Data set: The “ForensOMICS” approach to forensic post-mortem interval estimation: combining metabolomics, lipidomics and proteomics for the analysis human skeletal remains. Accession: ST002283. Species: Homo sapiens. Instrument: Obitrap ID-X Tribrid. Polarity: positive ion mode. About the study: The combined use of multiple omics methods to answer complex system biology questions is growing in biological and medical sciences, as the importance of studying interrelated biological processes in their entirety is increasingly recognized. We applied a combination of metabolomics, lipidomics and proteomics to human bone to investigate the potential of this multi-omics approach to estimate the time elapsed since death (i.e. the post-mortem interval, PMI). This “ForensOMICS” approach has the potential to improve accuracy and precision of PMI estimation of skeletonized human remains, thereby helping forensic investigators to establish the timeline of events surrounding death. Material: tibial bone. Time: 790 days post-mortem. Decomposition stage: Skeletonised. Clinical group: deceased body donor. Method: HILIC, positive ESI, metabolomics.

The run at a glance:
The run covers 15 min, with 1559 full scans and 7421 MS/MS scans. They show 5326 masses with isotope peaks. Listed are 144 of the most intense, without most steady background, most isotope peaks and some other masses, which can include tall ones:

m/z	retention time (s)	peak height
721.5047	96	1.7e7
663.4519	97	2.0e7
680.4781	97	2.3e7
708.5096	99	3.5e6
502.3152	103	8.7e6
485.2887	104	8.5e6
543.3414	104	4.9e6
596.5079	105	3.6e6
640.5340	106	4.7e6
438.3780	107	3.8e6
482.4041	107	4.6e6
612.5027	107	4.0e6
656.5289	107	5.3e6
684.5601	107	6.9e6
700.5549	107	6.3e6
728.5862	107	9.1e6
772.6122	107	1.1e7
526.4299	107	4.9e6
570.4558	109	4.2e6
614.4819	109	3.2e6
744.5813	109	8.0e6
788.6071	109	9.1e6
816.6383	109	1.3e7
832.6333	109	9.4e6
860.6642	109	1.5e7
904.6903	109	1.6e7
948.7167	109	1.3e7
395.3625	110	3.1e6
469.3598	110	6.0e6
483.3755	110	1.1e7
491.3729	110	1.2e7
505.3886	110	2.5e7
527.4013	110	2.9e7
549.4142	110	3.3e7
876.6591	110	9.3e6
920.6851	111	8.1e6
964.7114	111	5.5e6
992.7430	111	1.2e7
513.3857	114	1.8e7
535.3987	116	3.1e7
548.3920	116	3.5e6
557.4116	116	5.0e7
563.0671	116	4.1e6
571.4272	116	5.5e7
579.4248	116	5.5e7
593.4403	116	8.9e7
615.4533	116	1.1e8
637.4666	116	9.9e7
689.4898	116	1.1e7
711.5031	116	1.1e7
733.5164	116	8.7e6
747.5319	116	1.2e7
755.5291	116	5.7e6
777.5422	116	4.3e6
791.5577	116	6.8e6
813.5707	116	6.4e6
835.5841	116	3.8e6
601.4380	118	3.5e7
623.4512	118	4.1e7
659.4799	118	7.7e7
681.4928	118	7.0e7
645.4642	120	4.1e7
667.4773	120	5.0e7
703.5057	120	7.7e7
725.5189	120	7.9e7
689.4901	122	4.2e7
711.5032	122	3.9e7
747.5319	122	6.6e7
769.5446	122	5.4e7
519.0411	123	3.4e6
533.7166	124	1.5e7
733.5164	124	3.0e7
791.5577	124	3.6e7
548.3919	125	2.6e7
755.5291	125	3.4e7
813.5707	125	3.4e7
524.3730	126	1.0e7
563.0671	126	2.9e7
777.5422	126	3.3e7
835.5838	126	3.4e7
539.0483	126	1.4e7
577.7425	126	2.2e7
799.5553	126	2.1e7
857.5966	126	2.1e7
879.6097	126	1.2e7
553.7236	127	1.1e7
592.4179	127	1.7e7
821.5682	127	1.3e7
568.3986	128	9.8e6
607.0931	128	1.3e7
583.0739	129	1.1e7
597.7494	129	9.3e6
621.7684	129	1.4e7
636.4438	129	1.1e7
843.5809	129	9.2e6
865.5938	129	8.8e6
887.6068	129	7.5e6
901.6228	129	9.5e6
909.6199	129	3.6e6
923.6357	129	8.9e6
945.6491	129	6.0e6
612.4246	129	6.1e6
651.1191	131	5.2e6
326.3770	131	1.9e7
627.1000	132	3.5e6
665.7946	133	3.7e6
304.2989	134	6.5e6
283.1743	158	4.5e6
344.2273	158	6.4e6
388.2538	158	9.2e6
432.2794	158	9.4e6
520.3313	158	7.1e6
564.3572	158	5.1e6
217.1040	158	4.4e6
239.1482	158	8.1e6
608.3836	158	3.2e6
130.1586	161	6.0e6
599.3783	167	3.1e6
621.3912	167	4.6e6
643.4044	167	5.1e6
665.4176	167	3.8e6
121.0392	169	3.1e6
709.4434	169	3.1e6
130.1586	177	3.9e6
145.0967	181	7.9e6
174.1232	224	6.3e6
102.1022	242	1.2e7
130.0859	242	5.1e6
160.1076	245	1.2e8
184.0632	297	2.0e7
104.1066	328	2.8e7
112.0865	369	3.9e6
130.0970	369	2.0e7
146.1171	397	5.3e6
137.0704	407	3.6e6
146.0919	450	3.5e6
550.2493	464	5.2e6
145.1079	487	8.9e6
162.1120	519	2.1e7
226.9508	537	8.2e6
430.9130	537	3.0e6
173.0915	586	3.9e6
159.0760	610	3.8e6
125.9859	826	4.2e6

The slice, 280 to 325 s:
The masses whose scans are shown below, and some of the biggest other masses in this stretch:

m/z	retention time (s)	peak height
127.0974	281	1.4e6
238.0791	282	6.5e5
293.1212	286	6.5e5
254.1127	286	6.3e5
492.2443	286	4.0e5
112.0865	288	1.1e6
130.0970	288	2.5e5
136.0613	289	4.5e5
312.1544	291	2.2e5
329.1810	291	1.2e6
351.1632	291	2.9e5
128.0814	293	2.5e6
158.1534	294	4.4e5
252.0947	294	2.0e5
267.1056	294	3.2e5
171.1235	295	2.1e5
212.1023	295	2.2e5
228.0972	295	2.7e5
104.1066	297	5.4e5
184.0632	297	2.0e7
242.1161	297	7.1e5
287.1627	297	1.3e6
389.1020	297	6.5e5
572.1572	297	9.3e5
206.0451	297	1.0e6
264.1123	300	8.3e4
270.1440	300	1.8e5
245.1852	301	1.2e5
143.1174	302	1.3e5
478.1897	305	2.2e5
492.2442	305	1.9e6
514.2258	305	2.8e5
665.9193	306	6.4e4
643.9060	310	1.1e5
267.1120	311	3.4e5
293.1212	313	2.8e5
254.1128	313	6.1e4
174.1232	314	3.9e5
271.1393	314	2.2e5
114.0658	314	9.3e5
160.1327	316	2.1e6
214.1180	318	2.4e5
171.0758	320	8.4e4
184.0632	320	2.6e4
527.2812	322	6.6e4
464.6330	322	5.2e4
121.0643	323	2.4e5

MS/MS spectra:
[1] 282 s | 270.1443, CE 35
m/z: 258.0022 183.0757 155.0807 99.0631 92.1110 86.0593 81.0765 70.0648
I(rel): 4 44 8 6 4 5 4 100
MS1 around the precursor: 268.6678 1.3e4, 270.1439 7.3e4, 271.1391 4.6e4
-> Ion C12H20N3O4+, likely [M+H]+ of C12H19N3O4; structure open. (p = 0.97).
Peak assignments:
m/z 183.0757 C8H11N2O3+ (loss of C4H9NO)
m/z 155.0807 C7H11N2O2+
m/z 86.0593 C4H8NO+
m/z 70.0648 C4H8N+

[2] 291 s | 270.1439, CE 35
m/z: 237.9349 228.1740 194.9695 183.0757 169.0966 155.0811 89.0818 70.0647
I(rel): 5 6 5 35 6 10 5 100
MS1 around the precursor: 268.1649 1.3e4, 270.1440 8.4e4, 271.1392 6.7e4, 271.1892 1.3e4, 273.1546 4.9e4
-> Ion C12H20N3O4+, likely [M+H]+ of C12H19N3O4; structure open. (p = 0.97). Likely class: Carboxylic acids and derivatives.
Peak assignments:
m/z 183.0757 C8H11N2O3+ (loss of C4H9NO)
m/z 169.0966 C8H13N2O2+
m/z 155.0811 C7H11N2O2+
m/z 70.0647 C4H8N+

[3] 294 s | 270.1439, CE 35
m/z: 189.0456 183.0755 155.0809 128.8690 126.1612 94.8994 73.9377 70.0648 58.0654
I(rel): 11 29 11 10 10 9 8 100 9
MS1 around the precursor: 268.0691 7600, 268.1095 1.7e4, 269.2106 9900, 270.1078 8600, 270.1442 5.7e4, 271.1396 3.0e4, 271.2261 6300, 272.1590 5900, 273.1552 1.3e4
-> Ion C12H20N3O4+, likely [M+H]+ of C12H19N3O4; structure open. (p = 0.77).
Peak assignments:
m/z 183.0755 C8H11N2O3+ (loss of C4H9NO)
m/z 155.0809 C7H11N2O2+
m/z 70.0648 C4H8N+
m/z 58.0654 C3H8N+

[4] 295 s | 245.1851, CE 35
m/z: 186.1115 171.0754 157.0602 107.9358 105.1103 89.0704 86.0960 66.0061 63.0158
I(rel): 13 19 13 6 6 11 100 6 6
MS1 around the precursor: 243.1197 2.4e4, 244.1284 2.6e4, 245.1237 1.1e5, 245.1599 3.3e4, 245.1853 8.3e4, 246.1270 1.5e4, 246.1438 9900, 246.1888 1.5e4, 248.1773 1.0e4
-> Ion formula probably C12H25N2O3+. (p = 0.73) The spectrum may be mixed.
Peak assignments:
m/z 186.1115 C9H16NO3+ (loss of C3H9N)
m/z 89.0704 C3H9N2O+
m/z 86.0960 C5H12N+

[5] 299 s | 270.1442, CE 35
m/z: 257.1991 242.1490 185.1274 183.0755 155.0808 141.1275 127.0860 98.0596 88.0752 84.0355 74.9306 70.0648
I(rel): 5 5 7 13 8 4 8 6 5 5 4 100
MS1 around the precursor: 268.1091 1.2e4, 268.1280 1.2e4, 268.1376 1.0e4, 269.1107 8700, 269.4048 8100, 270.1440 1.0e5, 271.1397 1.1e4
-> Ion C12H20N3O4+, likely [M+H]+ of C12H19N3O4; structure open. (p = 0.98). Likely class: Carboxylic acids and derivatives.
Peak assignments:
m/z 242.1490 C11H20N3O3+ (loss of CO)
m/z 185.1274 C9H17N2O2+ (loss of C3H3NO2)
m/z 183.0755 C8H11N2O3+ (loss of C4H9NO)
m/z 155.0808 C7H11N2O2+
m/z 141.1275 C9H17O+
m/z 127.0860 C6H11N2O+
m/z 98.0596 C5H8NO+
m/z 88.0752 C4H10NO+
m/z 70.0648 C4H8N+

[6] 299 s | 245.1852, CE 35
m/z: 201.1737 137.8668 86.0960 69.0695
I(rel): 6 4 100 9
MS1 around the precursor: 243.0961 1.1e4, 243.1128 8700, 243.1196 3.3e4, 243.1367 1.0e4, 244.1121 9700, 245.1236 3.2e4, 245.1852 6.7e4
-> Ion C12H25N2O3+, likely [M+H]+ of C12H24N2O3; structure open. (p = 0.73).
Peak assignments:
m/z 86.0960 C5H12N+
m/z 69.0695 C5H9+

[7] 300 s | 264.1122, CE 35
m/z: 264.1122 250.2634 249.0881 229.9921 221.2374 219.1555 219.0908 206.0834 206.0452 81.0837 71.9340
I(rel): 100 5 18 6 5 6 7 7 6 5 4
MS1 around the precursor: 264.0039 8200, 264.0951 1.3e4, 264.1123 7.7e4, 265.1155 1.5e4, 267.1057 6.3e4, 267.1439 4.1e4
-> Ion formula probably C16H14N3O+.

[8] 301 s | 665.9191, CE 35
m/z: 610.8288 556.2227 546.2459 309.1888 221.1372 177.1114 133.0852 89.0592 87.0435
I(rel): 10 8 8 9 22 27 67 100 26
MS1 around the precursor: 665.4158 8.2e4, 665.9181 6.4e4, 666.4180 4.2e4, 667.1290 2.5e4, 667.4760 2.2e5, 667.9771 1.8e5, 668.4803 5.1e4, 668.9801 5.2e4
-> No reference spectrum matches. Formula: undetermined. The spectrum may be mixed.

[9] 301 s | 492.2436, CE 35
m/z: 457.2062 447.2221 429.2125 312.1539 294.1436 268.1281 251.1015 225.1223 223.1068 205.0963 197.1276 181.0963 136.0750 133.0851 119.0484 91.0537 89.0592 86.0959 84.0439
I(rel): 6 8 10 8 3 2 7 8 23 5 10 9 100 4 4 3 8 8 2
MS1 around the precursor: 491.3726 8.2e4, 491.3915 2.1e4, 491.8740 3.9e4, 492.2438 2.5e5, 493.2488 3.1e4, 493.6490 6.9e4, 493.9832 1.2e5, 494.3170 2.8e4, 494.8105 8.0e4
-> Ion C23H34N5O7+, likely [M+H]+ of C23H33N5O7; structure open. (p = 0.89).
Chance of each structure for C23H33N5O7 [M+H]+:
CC(C)CC(NC(=O)C1CCC(=O)N1)C(=O)NC(CO)C(=O)NC(Cc1ccc(O)cc1)C(N)=O (in silico) (0.14)
none of these (0.86)
Peak assignments:
m/z 457.2062 C23H29N4O6+ (loss of H2O + NH3)
m/z 447.2221 C22H31N4O6+ (loss of CH3NO)
m/z 312.1539 C14H22N3O5+
m/z 251.1015 C12H15N2O4+
m/z 225.1223 C11H17N2O3+
m/z 223.1068 C11H15N2O3+
m/z 205.0963 C11H13N2O2+
m/z 197.1276 C10H17N2O2+
m/z 181.0963 C9H13N2O2+
m/z 136.0750 C8H10NO+
m/z 89.0592 C4H9O2+
m/z 86.0959 C5H12N+

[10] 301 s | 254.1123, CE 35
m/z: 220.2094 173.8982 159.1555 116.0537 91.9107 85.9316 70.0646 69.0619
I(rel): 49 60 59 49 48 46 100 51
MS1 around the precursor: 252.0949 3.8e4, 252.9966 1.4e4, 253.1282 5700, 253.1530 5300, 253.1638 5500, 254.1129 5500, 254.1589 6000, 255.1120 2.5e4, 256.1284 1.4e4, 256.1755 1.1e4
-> Ion formula probably C11H16N3O4+. A better scan would help confirm this. Much of the strong signal is not assigned to this ion. The spectrum may be mixed.

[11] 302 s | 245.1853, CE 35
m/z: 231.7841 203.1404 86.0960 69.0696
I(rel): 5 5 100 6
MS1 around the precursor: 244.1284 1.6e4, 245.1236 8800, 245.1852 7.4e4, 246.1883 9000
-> Ion C12H25N2O3+, likely [M+H]+ of C12H24N2O3; structure open. (p = 0.83).
Chance of each structure for C12H24N2O3 [M+H]+:
H-Leu-Ile-OH, CCC(C)C(NC(=O)C(N)CC(C)C)C(=O)O (0.16)
Leucylleucine, CC(C)CC(N)C(=O)NC(CC(C)C)C(=O)O (0.10)
H-Ile-Leu-OH, CCC(C)C(N)C(=O)NC(CC(C)C)C(=O)O (0.03)
2-[[(2S)-2-amino-4-methylpentanoyl]amino]hexanoic acid, CCCCC(NC(=O)C(N)CC(C)C)C(=O)O (0.03)
none of these (0.68)
Peak assignments:
m/z 86.0960 C5H12N+
m/z 69.0696 C5H9+

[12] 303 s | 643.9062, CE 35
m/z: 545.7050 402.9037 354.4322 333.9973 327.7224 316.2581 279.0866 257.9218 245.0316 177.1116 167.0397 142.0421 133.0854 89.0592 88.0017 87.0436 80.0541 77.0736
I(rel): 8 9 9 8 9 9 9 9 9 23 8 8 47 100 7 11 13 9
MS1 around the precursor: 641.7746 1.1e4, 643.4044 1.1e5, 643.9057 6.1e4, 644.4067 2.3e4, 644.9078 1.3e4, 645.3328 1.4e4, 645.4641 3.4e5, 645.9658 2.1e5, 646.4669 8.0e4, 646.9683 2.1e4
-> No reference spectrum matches. Formula: undetermined. The spectrum may be mixed.

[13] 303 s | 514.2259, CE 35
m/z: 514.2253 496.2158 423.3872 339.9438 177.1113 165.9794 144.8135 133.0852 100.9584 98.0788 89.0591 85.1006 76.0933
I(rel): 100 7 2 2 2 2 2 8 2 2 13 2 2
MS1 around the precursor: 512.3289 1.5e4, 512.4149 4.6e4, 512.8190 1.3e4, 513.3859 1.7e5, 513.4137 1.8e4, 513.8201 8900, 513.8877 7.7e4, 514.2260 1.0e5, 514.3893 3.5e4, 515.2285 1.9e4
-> Elutes with scan 9, and the two masses fit one molecule, C23H33N5O7, as [M+H]+ there and [M+Na]+ here. That would make the ion C23H33N5NaO7+.
Peak assignments:
m/z 514.2253 precursor
m/z 496.2158 C23H31N5NaO6+ (loss of H2O)
m/z 177.1113 C8H17O4+
m/z 133.0852 C6H13O3+
m/z 89.0591 C4H9O2+
m/z 85.1006 C6H13+

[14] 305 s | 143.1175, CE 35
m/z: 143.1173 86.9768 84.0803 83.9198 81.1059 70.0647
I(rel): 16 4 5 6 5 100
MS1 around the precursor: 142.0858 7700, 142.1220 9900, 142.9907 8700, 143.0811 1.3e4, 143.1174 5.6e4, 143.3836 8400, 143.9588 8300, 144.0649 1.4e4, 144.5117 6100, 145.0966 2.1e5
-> Ion C7H15N2O+, likely [M+H]+ of C7H14N2O; structure open. (p = 0.88).
Chance of each structure for C7H14N2O [M+H]+:
N-ethylpyrrolidine-2-carboxamide, CCNC(=O)C1CCCN1 (0.10)
N,N-dimethylpyrrolidine-2-carboxamide, CN(C)C(=O)C1CCCN1 (0.05)
none of these (0.85)
Peak assignments:
m/z 143.1173 precursor
m/z 84.0803 C5H10N+ (loss of C2H5NO)
m/z 70.0647 C4H8N+ (loss of C3H7NO)

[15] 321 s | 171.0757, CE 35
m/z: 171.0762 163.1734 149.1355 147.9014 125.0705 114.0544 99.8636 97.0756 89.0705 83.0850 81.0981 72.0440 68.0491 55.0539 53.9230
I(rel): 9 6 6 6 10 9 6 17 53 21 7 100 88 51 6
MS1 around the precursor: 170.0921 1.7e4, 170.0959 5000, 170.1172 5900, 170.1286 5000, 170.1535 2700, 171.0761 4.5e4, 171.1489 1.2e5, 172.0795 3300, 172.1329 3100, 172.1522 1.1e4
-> Ion C7H11N2O3+, likely [M+H]+ of C7H10N2O3; structure open. (p = 0.70) The spectrum may be mixed.
Chance of each structure for C7H10N2O3 [M+H]+:
O=C(O)CNC(=O)C1CC=CN1 (in silico) (0.10)
none of these (0.90)
Peak assignments:
m/z 171.0762 precursor
m/z 125.0705 C6H9N2O+ (loss of CH2O2)
m/z 114.0544 C5H8NO2+ (loss of C2H3NO)
m/z 97.0756 C5H9N2+ (loss of C2H2O3)
m/z 89.0705 C3H9N2O+ (loss of C4H2O2)
m/z 83.0850 C6H11+ (loss of CN2O3)
m/z 72.0440 C3H6NO+ (loss of C4H5NO2)
m/z 68.0491 C4H6N+
m/z 55.0539 C4H7+

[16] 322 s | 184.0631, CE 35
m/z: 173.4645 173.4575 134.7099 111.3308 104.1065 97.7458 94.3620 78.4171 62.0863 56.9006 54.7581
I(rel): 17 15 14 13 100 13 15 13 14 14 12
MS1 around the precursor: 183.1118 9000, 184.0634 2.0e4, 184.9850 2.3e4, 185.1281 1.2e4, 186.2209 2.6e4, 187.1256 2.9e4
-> Ion C5H14NO4S+, likely [M+H]+ of C5H13NO4S; structure open. Much of the strong signal is not assigned to this ion.

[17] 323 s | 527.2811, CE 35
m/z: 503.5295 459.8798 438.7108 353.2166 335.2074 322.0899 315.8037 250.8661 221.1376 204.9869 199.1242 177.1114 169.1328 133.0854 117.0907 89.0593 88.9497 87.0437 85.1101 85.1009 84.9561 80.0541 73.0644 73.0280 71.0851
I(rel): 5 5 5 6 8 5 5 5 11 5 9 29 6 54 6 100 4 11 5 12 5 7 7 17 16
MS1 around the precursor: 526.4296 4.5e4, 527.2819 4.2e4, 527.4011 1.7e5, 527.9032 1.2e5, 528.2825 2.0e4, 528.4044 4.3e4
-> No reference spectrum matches. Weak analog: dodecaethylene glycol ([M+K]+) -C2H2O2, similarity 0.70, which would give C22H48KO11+. Formula: undetermined. The spectrum may be mixed.

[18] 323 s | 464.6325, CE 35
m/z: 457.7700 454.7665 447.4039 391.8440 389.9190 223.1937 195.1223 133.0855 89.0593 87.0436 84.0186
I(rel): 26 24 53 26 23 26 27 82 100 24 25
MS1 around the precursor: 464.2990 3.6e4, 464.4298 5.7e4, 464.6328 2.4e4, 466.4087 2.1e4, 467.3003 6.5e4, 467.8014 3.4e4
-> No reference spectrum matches. Formula: undetermined. The spectrum may be mixed.

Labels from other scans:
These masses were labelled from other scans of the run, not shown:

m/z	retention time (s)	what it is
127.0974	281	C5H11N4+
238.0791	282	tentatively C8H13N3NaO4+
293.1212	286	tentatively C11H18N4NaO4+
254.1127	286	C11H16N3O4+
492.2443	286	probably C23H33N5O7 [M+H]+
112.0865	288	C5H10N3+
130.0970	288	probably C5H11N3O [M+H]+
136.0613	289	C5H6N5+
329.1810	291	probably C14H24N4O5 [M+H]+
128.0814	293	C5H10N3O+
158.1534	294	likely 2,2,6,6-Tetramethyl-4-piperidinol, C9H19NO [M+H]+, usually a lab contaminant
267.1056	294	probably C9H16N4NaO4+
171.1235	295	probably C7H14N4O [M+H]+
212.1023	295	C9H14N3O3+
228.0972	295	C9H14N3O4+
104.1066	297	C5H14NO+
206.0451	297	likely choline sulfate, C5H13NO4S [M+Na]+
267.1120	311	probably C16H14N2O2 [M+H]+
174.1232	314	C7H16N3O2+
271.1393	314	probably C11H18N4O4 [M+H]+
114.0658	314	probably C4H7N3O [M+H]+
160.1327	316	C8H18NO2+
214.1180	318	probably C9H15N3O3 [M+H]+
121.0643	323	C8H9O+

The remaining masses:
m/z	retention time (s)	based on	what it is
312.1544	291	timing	probably [M+H-NH3]+ of the molecule that gives 329.1810 (C14H24N4O5)
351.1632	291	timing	probably [M+Na]+ of the molecule that gives 329.1810 (C14H24N4O5)
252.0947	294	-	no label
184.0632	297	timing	probably [M+H]+ of the molecule that gives 206.0451 (likely choline sulfate)
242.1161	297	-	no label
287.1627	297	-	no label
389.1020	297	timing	probably [2M+Na]+ of the molecule that gives 206.0451 (likely choline sulfate)
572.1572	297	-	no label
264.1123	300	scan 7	tentatively C16H14N3O+
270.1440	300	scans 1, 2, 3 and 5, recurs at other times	probably C12H19N3O4 [M+H]+ (perhaps background, or a peak's tail)
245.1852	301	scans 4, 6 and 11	probably C12H24N2O3 [M+H]+
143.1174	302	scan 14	probably C7H14N2O [M+H]+
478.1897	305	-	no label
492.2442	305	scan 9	probably C23H33N5O7 [M+H]+
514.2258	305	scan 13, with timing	probably [M+Na]+ of the molecule that gives 492.2442 (C23H33N5O7)
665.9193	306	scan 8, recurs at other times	no label (perhaps background, or a peak's tail)
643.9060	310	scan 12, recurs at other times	no label (perhaps background, or a peak's tail)
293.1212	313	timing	probably [M+Na]+ of the molecule that gives 271.1393 (C11H18N4O4)
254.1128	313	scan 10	tentatively C11H16N3O4+ (the spectrum may be mixed)
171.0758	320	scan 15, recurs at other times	probably C7H10N2O3 [M+H]+ (the spectrum may be mixed) (perhaps background, or a peak's tail)
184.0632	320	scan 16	probably C5H13NO4S [M+H]+ (the spectrum may be mixed)
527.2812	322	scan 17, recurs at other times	no label (perhaps background, or a peak's tail)
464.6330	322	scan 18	no label

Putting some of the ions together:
- At 291 s, 3 masses probably come from one molecule, C14H24N4O5: 329.1810 [M+H]+, 351.1632 [M+Na]+ and 312.1544 [M+H-NH3]+.
- At 297 s, 3 masses probably come from one molecule, likely choline sulfate (C5H13NO4S): 206.0451 [M+Na]+, 184.0632 [M+H]+ and 389.1020 [2M+Na]+.
- At 305 s, 2 masses probably come from one molecule, C23H33N5O7: 492.2442 [M+H]+ and 514.2258 [M+Na]+.
- At 314 s, 2 masses probably come from one molecule, C11H18N4O4: 271.1393 [M+H]+ and 293.1212 [M+Na]+.